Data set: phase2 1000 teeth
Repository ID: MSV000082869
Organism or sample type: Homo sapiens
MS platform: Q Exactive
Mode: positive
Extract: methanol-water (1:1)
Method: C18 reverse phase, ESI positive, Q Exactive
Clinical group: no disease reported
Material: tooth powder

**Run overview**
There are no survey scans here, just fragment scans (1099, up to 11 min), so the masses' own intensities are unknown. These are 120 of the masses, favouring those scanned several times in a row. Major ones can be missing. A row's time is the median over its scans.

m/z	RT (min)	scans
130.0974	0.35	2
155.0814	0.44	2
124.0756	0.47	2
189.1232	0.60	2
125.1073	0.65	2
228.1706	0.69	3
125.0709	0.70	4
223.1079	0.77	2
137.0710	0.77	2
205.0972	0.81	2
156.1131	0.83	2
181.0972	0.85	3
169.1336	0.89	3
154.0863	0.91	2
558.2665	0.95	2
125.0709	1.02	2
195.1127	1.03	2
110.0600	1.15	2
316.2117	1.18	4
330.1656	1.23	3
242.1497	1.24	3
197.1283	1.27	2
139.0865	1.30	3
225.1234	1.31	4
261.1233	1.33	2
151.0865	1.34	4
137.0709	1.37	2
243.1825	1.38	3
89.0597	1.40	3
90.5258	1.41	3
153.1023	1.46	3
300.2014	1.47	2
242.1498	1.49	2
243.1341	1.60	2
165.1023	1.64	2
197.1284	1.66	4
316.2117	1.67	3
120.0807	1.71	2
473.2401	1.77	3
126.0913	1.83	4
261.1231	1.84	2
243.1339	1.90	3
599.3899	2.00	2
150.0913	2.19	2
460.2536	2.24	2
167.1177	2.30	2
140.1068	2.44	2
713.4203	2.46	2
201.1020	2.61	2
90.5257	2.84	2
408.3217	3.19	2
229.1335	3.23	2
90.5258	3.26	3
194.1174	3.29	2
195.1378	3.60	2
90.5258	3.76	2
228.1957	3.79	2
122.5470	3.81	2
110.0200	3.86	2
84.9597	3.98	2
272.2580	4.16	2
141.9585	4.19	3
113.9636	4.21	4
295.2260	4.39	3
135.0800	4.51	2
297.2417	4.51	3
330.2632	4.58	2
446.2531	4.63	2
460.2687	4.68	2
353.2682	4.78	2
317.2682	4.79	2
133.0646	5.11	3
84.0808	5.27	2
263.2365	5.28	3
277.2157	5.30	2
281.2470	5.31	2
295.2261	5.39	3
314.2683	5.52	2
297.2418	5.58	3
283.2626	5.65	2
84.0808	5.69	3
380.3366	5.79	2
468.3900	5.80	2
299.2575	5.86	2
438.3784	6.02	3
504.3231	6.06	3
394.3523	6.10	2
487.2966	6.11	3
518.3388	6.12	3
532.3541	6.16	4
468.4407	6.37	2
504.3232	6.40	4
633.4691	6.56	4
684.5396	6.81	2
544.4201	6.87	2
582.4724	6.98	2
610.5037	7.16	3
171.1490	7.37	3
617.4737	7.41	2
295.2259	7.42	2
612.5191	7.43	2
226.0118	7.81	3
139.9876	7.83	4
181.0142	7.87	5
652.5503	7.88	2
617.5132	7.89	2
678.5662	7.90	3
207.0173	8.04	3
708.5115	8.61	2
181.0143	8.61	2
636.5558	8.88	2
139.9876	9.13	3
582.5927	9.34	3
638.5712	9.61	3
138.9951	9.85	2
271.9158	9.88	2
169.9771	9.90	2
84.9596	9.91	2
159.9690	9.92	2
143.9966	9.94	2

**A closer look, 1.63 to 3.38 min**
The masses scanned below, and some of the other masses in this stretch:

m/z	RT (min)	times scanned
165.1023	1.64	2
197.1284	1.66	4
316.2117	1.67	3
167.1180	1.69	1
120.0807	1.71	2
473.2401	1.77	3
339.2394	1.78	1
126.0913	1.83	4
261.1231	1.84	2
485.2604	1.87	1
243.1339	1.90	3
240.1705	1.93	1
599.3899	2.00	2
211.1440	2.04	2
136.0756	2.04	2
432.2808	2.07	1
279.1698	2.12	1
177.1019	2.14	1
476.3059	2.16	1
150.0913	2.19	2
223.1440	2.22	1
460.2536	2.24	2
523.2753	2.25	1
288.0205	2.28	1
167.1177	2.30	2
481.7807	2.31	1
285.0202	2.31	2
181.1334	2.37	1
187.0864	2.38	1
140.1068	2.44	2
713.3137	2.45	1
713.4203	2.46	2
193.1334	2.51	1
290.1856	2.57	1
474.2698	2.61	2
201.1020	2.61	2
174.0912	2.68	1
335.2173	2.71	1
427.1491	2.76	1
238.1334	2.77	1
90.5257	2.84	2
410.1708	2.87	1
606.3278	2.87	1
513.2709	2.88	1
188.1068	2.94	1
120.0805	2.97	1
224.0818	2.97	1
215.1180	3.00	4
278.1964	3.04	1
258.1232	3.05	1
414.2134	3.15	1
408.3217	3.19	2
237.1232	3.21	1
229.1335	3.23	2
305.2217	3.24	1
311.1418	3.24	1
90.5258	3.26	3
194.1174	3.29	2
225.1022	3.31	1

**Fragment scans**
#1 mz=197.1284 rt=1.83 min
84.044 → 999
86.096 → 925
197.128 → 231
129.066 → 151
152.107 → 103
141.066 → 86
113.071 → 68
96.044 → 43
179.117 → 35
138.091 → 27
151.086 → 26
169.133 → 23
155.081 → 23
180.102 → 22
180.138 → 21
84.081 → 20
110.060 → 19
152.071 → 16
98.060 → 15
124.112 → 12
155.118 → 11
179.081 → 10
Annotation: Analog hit: a known compound | C=CC=CC(=O)NCCCCCN | [M+H]+ | delta +13.9793 | +O -H2. 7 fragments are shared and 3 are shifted. Formula C10H16N2O2, [M+H]+. Reads as CH2 oxidized to a carbonyl. The formula is firmer than the structure.
Peak formulas, by exact mass:
  84.044 = C4H6NO+ (C6H11NO lost)
  84.081 = C5H10N+ (C5H7NO2 lost)
  86.096 = C5H12N+ (C5H5NO2 lost)
  96.044 = C5H6NO+ (C5H11NO lost)
  98.060 = C5H8NO+ (C5H9NO lost)
  110.060 = C6H8NO+ (C4H9NO lost)
  113.071 = C5H9N2O+ (C5H8O lost)
  138.091 = C8H12NO+ (C2H5NO lost)
  141.066 = C6H9N2O2+ (C4H8 lost)
  151.086 = C8H11N2O+ (C2H6O lost)
  152.071 = C8H10NO2+ (C2H7N lost)
  152.107 = C9H14NO+ (CH3NO lost)
  155.081 = C7H11N2O2+ (C3H6 lost)
  155.118 = C8H15N2O+ (C2H2O lost)
  169.133 = C9H17N2O+ (CO lost)
  179.117 = C10H15N2O+ (H2O lost)
  180.102 = C10H14NO2+ (NH3 lost)
  197.128 = precursor

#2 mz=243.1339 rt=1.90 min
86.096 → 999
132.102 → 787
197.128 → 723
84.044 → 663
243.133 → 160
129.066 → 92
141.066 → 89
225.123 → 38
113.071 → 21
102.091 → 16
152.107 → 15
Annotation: Ion formula C11H19N2O4+; adduct and structure open.
Peak formulas, by exact mass:
  84.044 = C4H6NO+ (C7H13NO3 lost)
  86.096 = C5H12N+ (C6H7NO4 lost)
  129.066 = C5H9N2O2+ (C6H10O2 lost)
  132.102 = C6H14NO2+ (C5H5NO2 lost)
  141.066 = C6H9N2O2+ (C5H10O2 lost)
  197.128 = C10H17N2O2+ (CH2O2 lost)
  243.133 = precursor

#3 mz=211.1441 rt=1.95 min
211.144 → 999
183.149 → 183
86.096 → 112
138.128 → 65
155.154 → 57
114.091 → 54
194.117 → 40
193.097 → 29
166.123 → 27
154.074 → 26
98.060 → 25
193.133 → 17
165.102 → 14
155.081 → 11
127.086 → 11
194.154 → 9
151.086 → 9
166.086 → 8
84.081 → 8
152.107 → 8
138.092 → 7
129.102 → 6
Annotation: Likely formula C11H18N2O2 ([M+H]+, ion C11H19N2O2+).
Peak formulas, by exact mass:
  84.081 = C5H10N+ (C6H9NO2 lost)
  86.096 = C5H12N+ (C6H7NO2 lost)
  98.060 = C5H8NO+ (C6H11NO lost)
  114.091 = C6H12NO+ (C5H7NO lost)
  127.086 = C6H11N2O+ (C5H8O lost)
  138.128 = C9H16N+ (C2H3NO2 lost)
  151.086 = C8H11N2O+ (C3H8O lost)
  152.107 = C9H14NO+ (C2H5NO lost)
  154.074 = C7H10N2O2+•
  155.081 = C7H11N2O2+ (C4H8 lost)
  155.154 = C9H19N2+ (C2O2 lost)
  165.102 = C9H13N2O+ (C2H6O lost)
  166.086 = C9H12NO2+ (C2H7N lost)
  166.123 = C10H16NO+ (CH3NO lost)
  183.149 = C10H19N2O+ (CO lost)
  193.133 = C11H17N2O+ (H2O lost)
  194.117 = C11H16NO2+ (NH3 lost)
  211.144 = precursor

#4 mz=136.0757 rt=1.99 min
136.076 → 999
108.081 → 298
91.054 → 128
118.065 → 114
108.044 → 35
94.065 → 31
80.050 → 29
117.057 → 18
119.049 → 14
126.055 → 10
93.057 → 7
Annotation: Ion formula C8H10NO+; adduct and structure open.
Peak formulas, by exact mass:
  80.050 = C5H6N+ (C3H4O lost)
  91.054 = C7H7+ (CH3NO lost)
  94.065 = C6H8N+ (C2H2O lost)
  108.044 = C6H6NO+ (C2H4 lost)
  108.081 = C7H10N+ (CO lost)
  118.065 = C8H8N+ (H2O lost)
  119.049 = C8H7O+ (NH3 lost)
  136.076 = precursor

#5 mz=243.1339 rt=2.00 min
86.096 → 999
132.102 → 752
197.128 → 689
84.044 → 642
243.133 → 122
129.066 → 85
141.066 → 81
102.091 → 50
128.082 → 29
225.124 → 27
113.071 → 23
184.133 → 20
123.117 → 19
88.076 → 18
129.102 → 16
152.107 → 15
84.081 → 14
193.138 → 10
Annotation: Likely formula C11H18N2O4 ([M+H]+, ion C11H19N2O4+).
Chance of each structure for C11H18N2O4 [M+H]+:
  3-(5-butan-2-yl-3,6-dioxopiperazin-2-yl)propanoic acid, CCC(C)C1NC(=O)C(CCC(=O)O)NC1=O 0.07
  PyroglutamylIsoleucine, CCC(C)C(NC(=O)C1CCC(=O)N1)C(=O)O 0.06
  Pyroglutamylleucine, CC(C)CC(NC(=O)C1CCC(=O)N1)C(=O)O 0.05
  none of these 0.82
Peak formulas, by exact mass:
  84.044 = C4H6NO+ (C7H13NO3 lost)
  86.096 = C5H12N+ (C6H7NO4 lost)
  102.091 = C5H12NO+ (C6H7NO3 lost)
  129.066 = C5H9N2O2+ (C6H10O2 lost)
  132.102 = C6H14NO2+ (C5H5NO2 lost)
  141.066 = C6H9N2O2+ (C5H10O2 lost)
  197.128 = C10H17N2O2+ (CH2O2 lost)
  243.133 = precursor

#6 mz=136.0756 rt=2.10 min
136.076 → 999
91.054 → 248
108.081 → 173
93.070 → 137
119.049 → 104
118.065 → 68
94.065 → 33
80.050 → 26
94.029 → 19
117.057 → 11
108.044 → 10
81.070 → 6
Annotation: Ion formula C8H10NO+; adduct and structure open.
Peak formulas, by exact mass:
  80.050 = C5H6N+ (C3H4O lost)
  91.054 = C7H7+ (CH3NO lost)
  93.070 = C7H9+ (HNCO lost)
  94.029 = C5H4NO+ (C3H6 lost)
  94.065 = C6H8N+ (C2H2O lost)
  108.044 = C6H6NO+ (C2H4 lost)
  108.081 = C7H10N+ (CO lost)
  118.065 = C8H8N+ (H2O lost)
  119.049 = C8H7O+ (NH3 lost)
  136.076 = precursor

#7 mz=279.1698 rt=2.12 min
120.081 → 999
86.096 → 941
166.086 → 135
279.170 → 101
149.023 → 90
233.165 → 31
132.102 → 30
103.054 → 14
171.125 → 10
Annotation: Tentatively H-Leu-Phe-OH, CC(C)CC(N)C(=O)NC(Cc1ccccc1)C(=O)O or a related isomer (C15H22N2O3, [M+H]+). Likely class: Carboxylic acids and derivatives.
Peak formulas, by exact mass:
  86.096 = C5H12N+ (C10H11NO3 lost)
  120.081 = C8H10N+ (C7H13NO3 lost)
  149.023 = C8H5O3+ (C7H18N2 lost)
  166.086 = C9H12NO2+ (C6H11NO lost)
  279.170 = precursor

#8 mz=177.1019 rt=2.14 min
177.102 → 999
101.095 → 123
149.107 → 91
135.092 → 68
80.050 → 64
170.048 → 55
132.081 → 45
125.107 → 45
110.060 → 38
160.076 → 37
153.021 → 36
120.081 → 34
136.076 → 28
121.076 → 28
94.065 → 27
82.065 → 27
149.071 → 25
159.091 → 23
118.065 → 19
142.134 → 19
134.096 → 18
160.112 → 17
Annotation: Likely formula C10H12N2O ([M+H]+, ion C10H13N2O+).
Peak formulas, by exact mass:
  80.050 = C5H6N+ (C5H7NO lost)
  82.065 = C5H8N+ (C5H5NO lost)
  94.065 = C6H8N+ (C4H5NO lost)
  110.060 = C6H8NO+ (C4H5N lost)
  118.065 = C8H8N+ (C2H5NO lost)
  120.081 = C8H10N+ (C2H3NO lost)
  121.076 = C7H9N2+ (C3H4O lost)
  132.081 = C9H10N+ (CH3NO lost)
  134.096 = C9H12N+ (HNCO lost)
  135.092 = C8H11N2+ (C2H2O lost)
  136.076 = C8H10NO+ (C2H3N lost)
  149.071 = C8H9N2O+ (C2H4 lost)
  149.107 = C9H13N2+ (CO lost)
  159.091 = C10H11N2+ (H2O lost)
  160.076 = C10H10NO+ (NH3 lost)
  177.102 = precursor

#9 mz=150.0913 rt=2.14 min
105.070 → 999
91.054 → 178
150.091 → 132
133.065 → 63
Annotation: Ion formula C9H12NO+; adduct and structure open.
Peak formulas, by exact mass:
  91.054 = C7H7+ (C2H5NO lost)
  105.070 = C8H9+ (CH3NO lost)
  133.065 = C9H9O+ (NH3 lost)
  150.091 = precursor

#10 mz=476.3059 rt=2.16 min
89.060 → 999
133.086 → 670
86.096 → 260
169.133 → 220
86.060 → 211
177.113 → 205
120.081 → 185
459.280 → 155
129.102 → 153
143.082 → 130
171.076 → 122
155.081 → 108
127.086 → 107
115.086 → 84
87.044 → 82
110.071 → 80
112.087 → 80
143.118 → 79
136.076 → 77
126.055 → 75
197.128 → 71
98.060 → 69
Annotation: Best ion formula, uncertain: C20H46NO11+. A better scan would help confirm this.
Peak formulas, by exact mass:
  87.044 = C4H7O2+
  89.060 = C4H9O2+
  133.086 = C6H13O3+
  177.113 = C8H17O4+
  459.280 = C20H43O11+ (NH3 lost)

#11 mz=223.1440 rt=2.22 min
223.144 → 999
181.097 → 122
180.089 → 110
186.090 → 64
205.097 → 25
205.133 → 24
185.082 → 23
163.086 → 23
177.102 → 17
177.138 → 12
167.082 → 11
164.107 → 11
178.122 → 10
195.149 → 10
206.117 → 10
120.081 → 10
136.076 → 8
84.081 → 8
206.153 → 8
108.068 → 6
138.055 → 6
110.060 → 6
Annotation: Ion formula C12H19N2O2+; adduct and structure open.
Peak formulas, by exact mass:
  84.081 = C5H10N+ (C7H9NO2 lost)
  110.060 = C6H8NO+ (C6H11NO lost)
  120.081 = C8H10N+ (C4H9NO2 lost)
  136.076 = C8H10NO+ (C4H9NO lost)
  138.055 = C7H8NO2+ (C5H11N lost)
  163.086 = C9H11N2O+ (C3H8O lost)
  164.107 = C10H14NO+ (C2H5NO lost)
  167.082 = C8H11N2O2+ (C4H8 lost)
  177.102 = C10H13N2O+ (C2H6O lost)
  177.138 = C11H17N2+ (CH2O2 lost)
  178.122 = C11H16NO+ (CH3NO lost)
  180.089 = C9H12N2O2+•
  181.097 = C9H13N2O2+ (C3H6 lost)
  195.149 = C11H19N2O+ (CO lost)
  205.133 = C12H17N2O+ (H2O lost)
  206.117 = C12H16NO2+ (NH3 lost)
  223.144 = precursor

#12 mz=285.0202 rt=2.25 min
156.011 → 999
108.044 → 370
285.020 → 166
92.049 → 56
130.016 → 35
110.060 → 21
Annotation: Neutral formula C10H9ClN4O2S ([M+H]+); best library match Sulfachloropyridazine, SMILES Nc1ccc(S(=O)(=O)Nc2ccc(Cl)nn2)cc1.
Peak formulas, by exact mass:
  92.049 = C6H6N+ (C4H4ClN3O2S lost)
  108.044 = C6H6NO+ (C4H4ClN3OS lost)
  110.060 = C6H8NO+ (C4H2ClN3OS lost)
  130.016 = C4H5ClN3+ (C6H5NO2S lost)
  156.011 = C6H6NO2S+ (C4H4ClN3 lost)
  285.020 = precursor

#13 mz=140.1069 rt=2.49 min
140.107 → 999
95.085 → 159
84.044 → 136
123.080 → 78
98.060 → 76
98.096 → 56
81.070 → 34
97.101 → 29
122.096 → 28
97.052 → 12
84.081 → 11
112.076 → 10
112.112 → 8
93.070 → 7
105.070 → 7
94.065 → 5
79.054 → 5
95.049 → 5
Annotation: Ion formula C8H14NO+; adduct and structure open.
Peak formulas, by exact mass:
  81.070 = C6H9+ (C2H5NO lost)
  84.044 = C4H6NO+ (C4H8 lost)
  84.081 = C5H10N+ (C3H4O lost)
  93.070 = C7H9+ (CH5NO lost)
  95.085 = C7H11+ (CH3NO lost)
  97.101 = C7H13+ (HNCO lost)
  98.060 = C5H8NO+ (C3H6 lost)
  98.096 = C6H12N+ (C2H2O lost)
  105.070 = C8H9+ (H2O + NH3 lost)
  112.076 = C6H10NO+ (C2H4 lost)
  112.112 = C7H14N+ (CO lost)
  122.096 = C8H12N+ (H2O lost)
  123.080 = C8H11O+ (NH3 lost)
  140.107 = precursor

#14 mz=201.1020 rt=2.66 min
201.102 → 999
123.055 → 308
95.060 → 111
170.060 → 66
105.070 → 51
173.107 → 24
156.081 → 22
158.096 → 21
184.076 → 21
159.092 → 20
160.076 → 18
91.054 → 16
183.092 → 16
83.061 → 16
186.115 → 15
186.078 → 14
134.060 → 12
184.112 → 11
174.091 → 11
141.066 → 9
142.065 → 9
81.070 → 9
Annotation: Ion formula C12H13N2O+; adduct and structure open.
Peak formulas, by exact mass:
  83.061 = C4H7N2+ (C8H6O lost)
  91.054 = C7H7+ (C5H6N2O lost)
  95.060 = C5H7N2+ (C7H6O lost)
  105.070 = C8H9+ (C4H4N2O lost)
  123.055 = C6H7N2O+ (C6H6 lost)
  156.081 = C11H10N+ (CH3NO lost)
  158.096 = C11H12N+ (HNCO lost)
  159.092 = C10H11N2+ (C2H2O lost)
  160.076 = C10H10NO+ (C2H3N lost)
  170.060 = C11H8NO+ (CH5N lost)
  173.107 = C11H13N2+ (CO lost)
  183.092 = C12H11N2+ (H2O lost)
  184.076 = C12H10NO+ (NH3 lost)
  201.102 = precursor

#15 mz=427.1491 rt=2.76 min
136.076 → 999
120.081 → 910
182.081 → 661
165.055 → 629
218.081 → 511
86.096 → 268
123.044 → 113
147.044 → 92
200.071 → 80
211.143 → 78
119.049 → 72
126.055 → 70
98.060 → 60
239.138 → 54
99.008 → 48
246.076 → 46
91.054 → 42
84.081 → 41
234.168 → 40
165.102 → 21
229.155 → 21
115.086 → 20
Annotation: Likely formula C22H22N2O7 ([M+H]+, ion C22H23N2O7+).
Chance of each structure for C22H22N2O7 [M+H]+:
  O=C(O)C=CC(=O)NC(Cc1ccccc1)C(=O)NC(Cc1ccc(O)cc1)C(=O)O (in silico) 0.15
  none of these 0.85
Peak formulas, by exact mass:
  84.081 = C5H10N+
  86.096 = C5H12N+
  91.054 = C7H7+
  98.060 = C5H8NO+
  99.008 = C4H3O3+
  119.049 = C8H7O+
  120.081 = C8H10N+
  123.044 = C7H7O2+
  126.055 = C6H8NO2+
  136.076 = C8H10NO+
  147.044 = C9H7O2+
  165.055 = C9H9O3+
  182.081 = C9H12NO3+
  200.071 = C12H10NO2+
  218.081 = C12H12NO3+
  246.076 = C13H12NO4+ (C9H11NO3 lost)

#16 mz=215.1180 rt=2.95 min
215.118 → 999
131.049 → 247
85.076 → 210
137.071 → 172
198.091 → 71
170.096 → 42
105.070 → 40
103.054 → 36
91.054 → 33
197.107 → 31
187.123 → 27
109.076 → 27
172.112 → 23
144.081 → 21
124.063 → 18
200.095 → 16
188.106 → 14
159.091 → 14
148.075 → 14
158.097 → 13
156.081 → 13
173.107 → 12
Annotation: Likely formula C13H14N2O ([M+H]+, ion C13H15N2O+).
Peak formulas, by exact mass:
  85.076 = C4H9N2+ (C9H6O lost)
  91.054 = C7H7+ (C6H8N2O lost)
  103.054 = C8H7+ (C5H8N2O lost)
  105.070 = C8H9+ (C5H6N2O lost)
  109.076 = C6H9N2+ (C7H6O lost)
  131.049 = C9H7O+ (C4H8N2 lost)
  137.071 = C7H9N2O+ (C6H6 lost)
  144.081 = C10H10N+ (C3H5NO lost)
  148.075 = C9H10NO+ (C4H5N lost)
  156.081 = C11H10N+ (C2H5NO lost)
  158.097 = C11H12N+ (C2H3NO lost)
  159.091 = C10H11N2+ (C3H4O lost)
  170.096 = C12H12N+ (CH3NO lost)
  172.112 = C12H14N+ (HNCO lost)
  173.107 = C11H13N2+ (C2H2O lost)
  187.123 = C12H15N2+ (CO lost)
  188.106 = C12H14NO+ (HCN lost)
  197.107 = C13H13N2+ (H2O lost)
  198.091 = C13H12NO+ (NH3 lost)
  215.118 = precursor

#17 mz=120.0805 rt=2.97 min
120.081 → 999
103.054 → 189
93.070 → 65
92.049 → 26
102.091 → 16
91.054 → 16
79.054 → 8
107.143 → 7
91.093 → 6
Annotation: Ion formula C8H10N+; adduct and structure open.
Peak formulas, by exact mass:
  79.054 = C6H7+ (C2H3N lost)
  91.054 = C7H7+ (CH3N lost)
  92.049 = C6H6N+ (C2H4 lost)
  93.070 = C7H9+ (HCN lost)
  103.054 = C8H7+ (NH3 lost)
  120.081 = precursor

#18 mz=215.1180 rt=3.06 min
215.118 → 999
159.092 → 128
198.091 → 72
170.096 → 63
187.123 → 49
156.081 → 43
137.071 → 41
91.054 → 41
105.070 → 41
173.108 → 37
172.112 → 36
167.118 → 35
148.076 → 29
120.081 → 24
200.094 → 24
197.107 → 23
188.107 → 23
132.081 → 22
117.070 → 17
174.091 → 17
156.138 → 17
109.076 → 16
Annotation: Ion formula C13H15N2O+; adduct and structure open.
Peak formulas, by exact mass:
  91.054 = C7H7+ (C6H8N2O lost)
  105.070 = C8H9+ (C5H6N2O lost)
  109.076 = C6H9N2+ (C7H6O lost)
  117.070 = C9H9+ (C4H6N2O lost)
  120.081 = C8H10N+ (C5H5NO lost)
  132.081 = C9H10N+ (C4H5NO lost)
  137.071 = C7H9N2O+ (C6H6 lost)
  148.076 = C9H10NO+ (C4H5N lost)
  156.081 = C11H10N+ (C2H5NO lost)
  159.092 = C10H11N2+ (C3H4O lost)
  170.096 = C12H12N+ (CH3NO lost)
  172.112 = C12H14N+ (HNCO lost)
  173.108 = C11H13N2+ (C2H2O lost)
  174.091 = C11H12NO+ (C2H3N lost)
  187.123 = C12H15N2+ (CO lost)
  188.107 = C12H14NO+ (HCN lost)
  197.107 = C13H13N2+ (H2O lost)
  198.091 = C13H12NO+ (NH3 lost)
  200.094 = C12H12N2O+•
  215.118 = precursor

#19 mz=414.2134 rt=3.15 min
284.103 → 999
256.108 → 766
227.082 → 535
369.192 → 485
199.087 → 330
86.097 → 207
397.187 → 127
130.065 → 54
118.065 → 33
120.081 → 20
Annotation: Ion formula C21H28N5O4+; adduct and structure open.
Peak formulas, by exact mass:
  86.097 = C5H12N+
  130.065 = C9H8N+
  199.087 = C12H11N2O+
  227.082 = C13H11N2O2+ (C8H17N3O2 lost)
  256.108 = C14H14N3O2+ (C7H14N2O2 lost)
  284.103 = C15H14N3O3+ (C6H14N2O lost)
  369.192 = C20H25N4O3+ (CH3NO lost)
  397.187 = C21H25N4O4+ (NH3 lost)

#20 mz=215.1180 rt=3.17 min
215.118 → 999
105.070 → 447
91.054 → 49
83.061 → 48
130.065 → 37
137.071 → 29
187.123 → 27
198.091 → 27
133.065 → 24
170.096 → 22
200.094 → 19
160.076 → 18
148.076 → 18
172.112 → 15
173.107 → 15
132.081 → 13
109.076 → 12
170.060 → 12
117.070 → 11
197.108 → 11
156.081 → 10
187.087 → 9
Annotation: Likely formula C13H14N2O ([M+H]+, ion C13H15N2O+).
Peak formulas, by exact mass:
  83.061 = C4H7N2+ (C9H8O lost)
  91.054 = C7H7+ (C6H8N2O lost)
  105.070 = C8H9+ (C5H6N2O lost)
  130.065 = C9H8N+ (C4H7NO lost)
  133.065 = C9H9O+ (C4H6N2 lost)
  137.071 = C7H9N2O+ (C6H6 lost)
  160.076 = C10H10NO+ (C3H5N lost)
  170.096 = C12H12N+ (CH3NO lost)
  187.123 = C12H15N2+ (CO lost)
  198.091 = C13H12NO+ (NH3 lost)
  215.118 = precursor

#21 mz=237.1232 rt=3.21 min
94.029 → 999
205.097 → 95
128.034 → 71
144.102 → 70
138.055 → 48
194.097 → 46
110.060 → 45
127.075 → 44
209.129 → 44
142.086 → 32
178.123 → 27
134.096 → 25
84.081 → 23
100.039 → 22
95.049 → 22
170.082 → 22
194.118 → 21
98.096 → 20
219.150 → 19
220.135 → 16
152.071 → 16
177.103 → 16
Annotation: Ion formula C12H17N2O3+; adduct and structure open.
Peak formulas, by exact mass:
  94.029 = C5H4NO+ (C7H13NO2 lost)
  110.060 = C6H8NO+ (C6H9NO2 lost)
  127.075 = C7H11O2+ (C5H6N2O lost)
  128.034 = C5H6NO3+ (C7H11N lost)
  138.055 = C7H8NO2+ (C5H9NO lost)
  144.102 = C7H14NO2+ (C5H3NO lost)
  205.097 = C11H13N2O2+ (CH4O lost)
  209.129 = C11H17N2O2+ (CO lost)

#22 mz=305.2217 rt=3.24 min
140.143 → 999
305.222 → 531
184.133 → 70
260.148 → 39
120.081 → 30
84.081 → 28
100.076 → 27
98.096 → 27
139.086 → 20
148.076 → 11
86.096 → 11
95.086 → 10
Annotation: Likely formula C18H28N2O2 ([M+H]+, ion C18H29N2O2+).
Chance of each structure for C18H28N2O2 [M+H]+:
  CCCCN1CCCCC1C(=O)Nc1c(C)cc(O)cc1C 0.22
  CCCC[N+]1([O-])CCCCC1C(=O)Nc1c(C)cccc1C 0.03
  none of these 0.75
Peak formulas, by exact mass:
  140.143 = C9H18N+ (C9H11NO2 lost)
  184.133 = C10H18NO2+ (C8H11N lost)
  305.222 = precursor

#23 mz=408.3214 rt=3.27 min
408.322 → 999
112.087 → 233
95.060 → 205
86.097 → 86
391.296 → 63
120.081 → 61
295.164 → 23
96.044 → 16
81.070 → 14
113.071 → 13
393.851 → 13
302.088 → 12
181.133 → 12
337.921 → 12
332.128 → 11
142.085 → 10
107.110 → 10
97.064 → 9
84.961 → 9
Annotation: Likely formula C23H41N3O3 ([M+H]+, ion C23H42N3O3+). Likely class: Fatty Acyls.
Chance of each structure for C23H41N3O3 [M+H]+:
  O=C(O)CCCCCCCCCCCCCCCCC(=O)NCCc1cnc[nH]1 (in silico) 0.11
  CCCCCCCCCCCCCCCCC(=O)NC(Cc1ncc[nH]1)C(=O)O 0.09
  2-(heptadecanoylamino)-3-(1H-imidazol-5-yl)propanoic acid, CCCCCCCCCCCCCCCCC(=O)NC(Cc1cnc[nH]1)C(=O)O (in silico) 0.03
  none of these 0.77
Peak formulas, by exact mass:
  81.070 = C6H9+
  86.097 = C5H12N+
  95.060 = C5H7N2+
  96.044 = C5H6NO+
  112.087 = C5H10N3+
  113.071 = C5H9N2O+
  120.081 = C8H10N+
  181.133 = C10H17N2O+
  391.296 = C23H39N2O3+ (NH3 lost)
  408.322 = precursor

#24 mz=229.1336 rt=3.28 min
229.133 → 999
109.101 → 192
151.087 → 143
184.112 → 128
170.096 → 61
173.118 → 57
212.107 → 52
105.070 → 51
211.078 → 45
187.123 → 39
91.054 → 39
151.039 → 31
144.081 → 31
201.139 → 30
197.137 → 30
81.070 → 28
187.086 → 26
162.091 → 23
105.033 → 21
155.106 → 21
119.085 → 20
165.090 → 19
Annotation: Likely formula C14H16N2O ([M+H]+, ion C14H17N2O+).
Peak formulas, by exact mass:
  81.070 = C6H9+ (C8H8N2O lost)
  91.054 = C7H7+ (C7H10N2O lost)
  105.033 = C7H5O+ (C7H12N2 lost)
  105.070 = C8H9+ (C6H8N2O lost)
  109.101 = C8H13+ (C6H4N2O lost)
  119.085 = C9H11+ (C5H6N2O lost)
  144.081 = C10H10N+ (C4H7NO lost)
  151.087 = C8H11N2O+ (C6H6 lost)
  162.091 = C10H12NO+ (C4H5N lost)
  170.096 = C12H12N+ (C2H5NO lost)
  184.112 = C13H14N+ (CH3NO lost)
  187.086 = C11H11N2O+ (C3H6 lost)
  187.123 = C12H15N2+ (C2H2O lost)
  201.139 = C13H17N2+ (CO lost)
  212.107 = C14H14NO+ (NH3 lost)
  229.133 = precursor

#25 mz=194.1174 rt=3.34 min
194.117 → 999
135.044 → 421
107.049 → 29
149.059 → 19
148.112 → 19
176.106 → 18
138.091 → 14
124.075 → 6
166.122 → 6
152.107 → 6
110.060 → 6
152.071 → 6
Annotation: Ion formula C11H16NO2+; adduct and structure open.
Peak formulas, by exact mass:
  107.049 = C7H7O+ (C4H9NO lost)
  135.044 = C8H7O2+ (C3H9N lost)
  148.112 = C10H14N+ (CH2O2 lost)
  149.059 = C9H9O2+ (C2H7N lost)
  176.106 = C11H14NO+ (H2O lost)
  194.117 = precursor

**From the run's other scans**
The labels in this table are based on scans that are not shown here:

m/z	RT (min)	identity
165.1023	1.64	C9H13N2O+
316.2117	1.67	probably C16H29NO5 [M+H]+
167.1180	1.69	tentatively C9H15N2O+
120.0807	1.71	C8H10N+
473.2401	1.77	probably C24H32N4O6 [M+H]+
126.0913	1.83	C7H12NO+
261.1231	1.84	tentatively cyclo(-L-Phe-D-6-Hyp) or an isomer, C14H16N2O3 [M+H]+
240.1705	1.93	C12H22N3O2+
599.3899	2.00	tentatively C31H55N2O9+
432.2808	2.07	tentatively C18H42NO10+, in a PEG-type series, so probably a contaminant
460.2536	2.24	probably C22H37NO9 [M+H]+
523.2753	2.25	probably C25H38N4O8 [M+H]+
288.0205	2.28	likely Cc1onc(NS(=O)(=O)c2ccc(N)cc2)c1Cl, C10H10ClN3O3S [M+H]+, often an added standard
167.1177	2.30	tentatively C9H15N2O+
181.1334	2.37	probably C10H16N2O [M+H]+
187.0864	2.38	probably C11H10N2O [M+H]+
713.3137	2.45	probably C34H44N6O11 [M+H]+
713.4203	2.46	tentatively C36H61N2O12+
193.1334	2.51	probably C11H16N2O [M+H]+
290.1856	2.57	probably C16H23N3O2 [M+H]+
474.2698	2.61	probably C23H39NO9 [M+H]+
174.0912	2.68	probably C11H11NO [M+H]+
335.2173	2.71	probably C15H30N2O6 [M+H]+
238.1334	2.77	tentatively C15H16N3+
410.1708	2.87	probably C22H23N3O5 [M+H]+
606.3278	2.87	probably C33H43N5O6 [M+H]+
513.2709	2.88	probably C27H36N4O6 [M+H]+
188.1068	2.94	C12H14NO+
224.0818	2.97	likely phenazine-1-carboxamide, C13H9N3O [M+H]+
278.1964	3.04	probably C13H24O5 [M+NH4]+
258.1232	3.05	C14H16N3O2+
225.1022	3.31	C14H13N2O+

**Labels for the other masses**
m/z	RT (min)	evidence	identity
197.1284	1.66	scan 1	probably C10H16N2O2 [M+H]+
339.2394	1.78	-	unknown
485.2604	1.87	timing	probably [2M+H]+ of the molecule that gives 243.1339 (C11H18N2O4)
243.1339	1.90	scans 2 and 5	probably C11H18N2O4 [M+H]+
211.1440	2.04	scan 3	probably C11H18N2O2 [M+H]+
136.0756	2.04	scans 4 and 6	C8H10NO+
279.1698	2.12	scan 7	tentatively H-Leu-Phe-OH or an isomer, C15H22N2O3 [M+H]+
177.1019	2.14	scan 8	probably C10H12N2O [M+H]+
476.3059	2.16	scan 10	tentatively C20H46NO11+, in a PEG-type series, so probably a contaminant
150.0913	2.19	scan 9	C9H12NO+
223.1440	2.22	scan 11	C12H19N2O2+
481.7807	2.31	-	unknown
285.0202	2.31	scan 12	putatively Sulfachloropyridazine, C10H9ClN4O2S [M+H]+, often an added standard
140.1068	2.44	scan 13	C8H14NO+
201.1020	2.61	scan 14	C12H13N2O+
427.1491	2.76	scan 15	probably C22H22N2O7 [M+H]+
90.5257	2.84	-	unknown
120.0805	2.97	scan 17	C8H10N+
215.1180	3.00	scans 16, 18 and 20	probably C13H14N2O [M+H]+
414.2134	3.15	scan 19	C21H28N5O4+
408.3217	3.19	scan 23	probably C23H41N3O3 [M+H]+
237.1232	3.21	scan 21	C12H17N2O3+
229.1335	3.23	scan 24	probably C14H16N2O [M+H]+
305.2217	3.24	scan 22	probably C18H28N2O2 [M+H]+
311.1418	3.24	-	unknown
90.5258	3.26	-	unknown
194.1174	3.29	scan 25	C11H16NO2+

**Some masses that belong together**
- At 1.90 min, 2 masses probably come from one molecule, C11H18N2O4: 243.1339 [M+H]+ and 485.2604 [2M+H]+.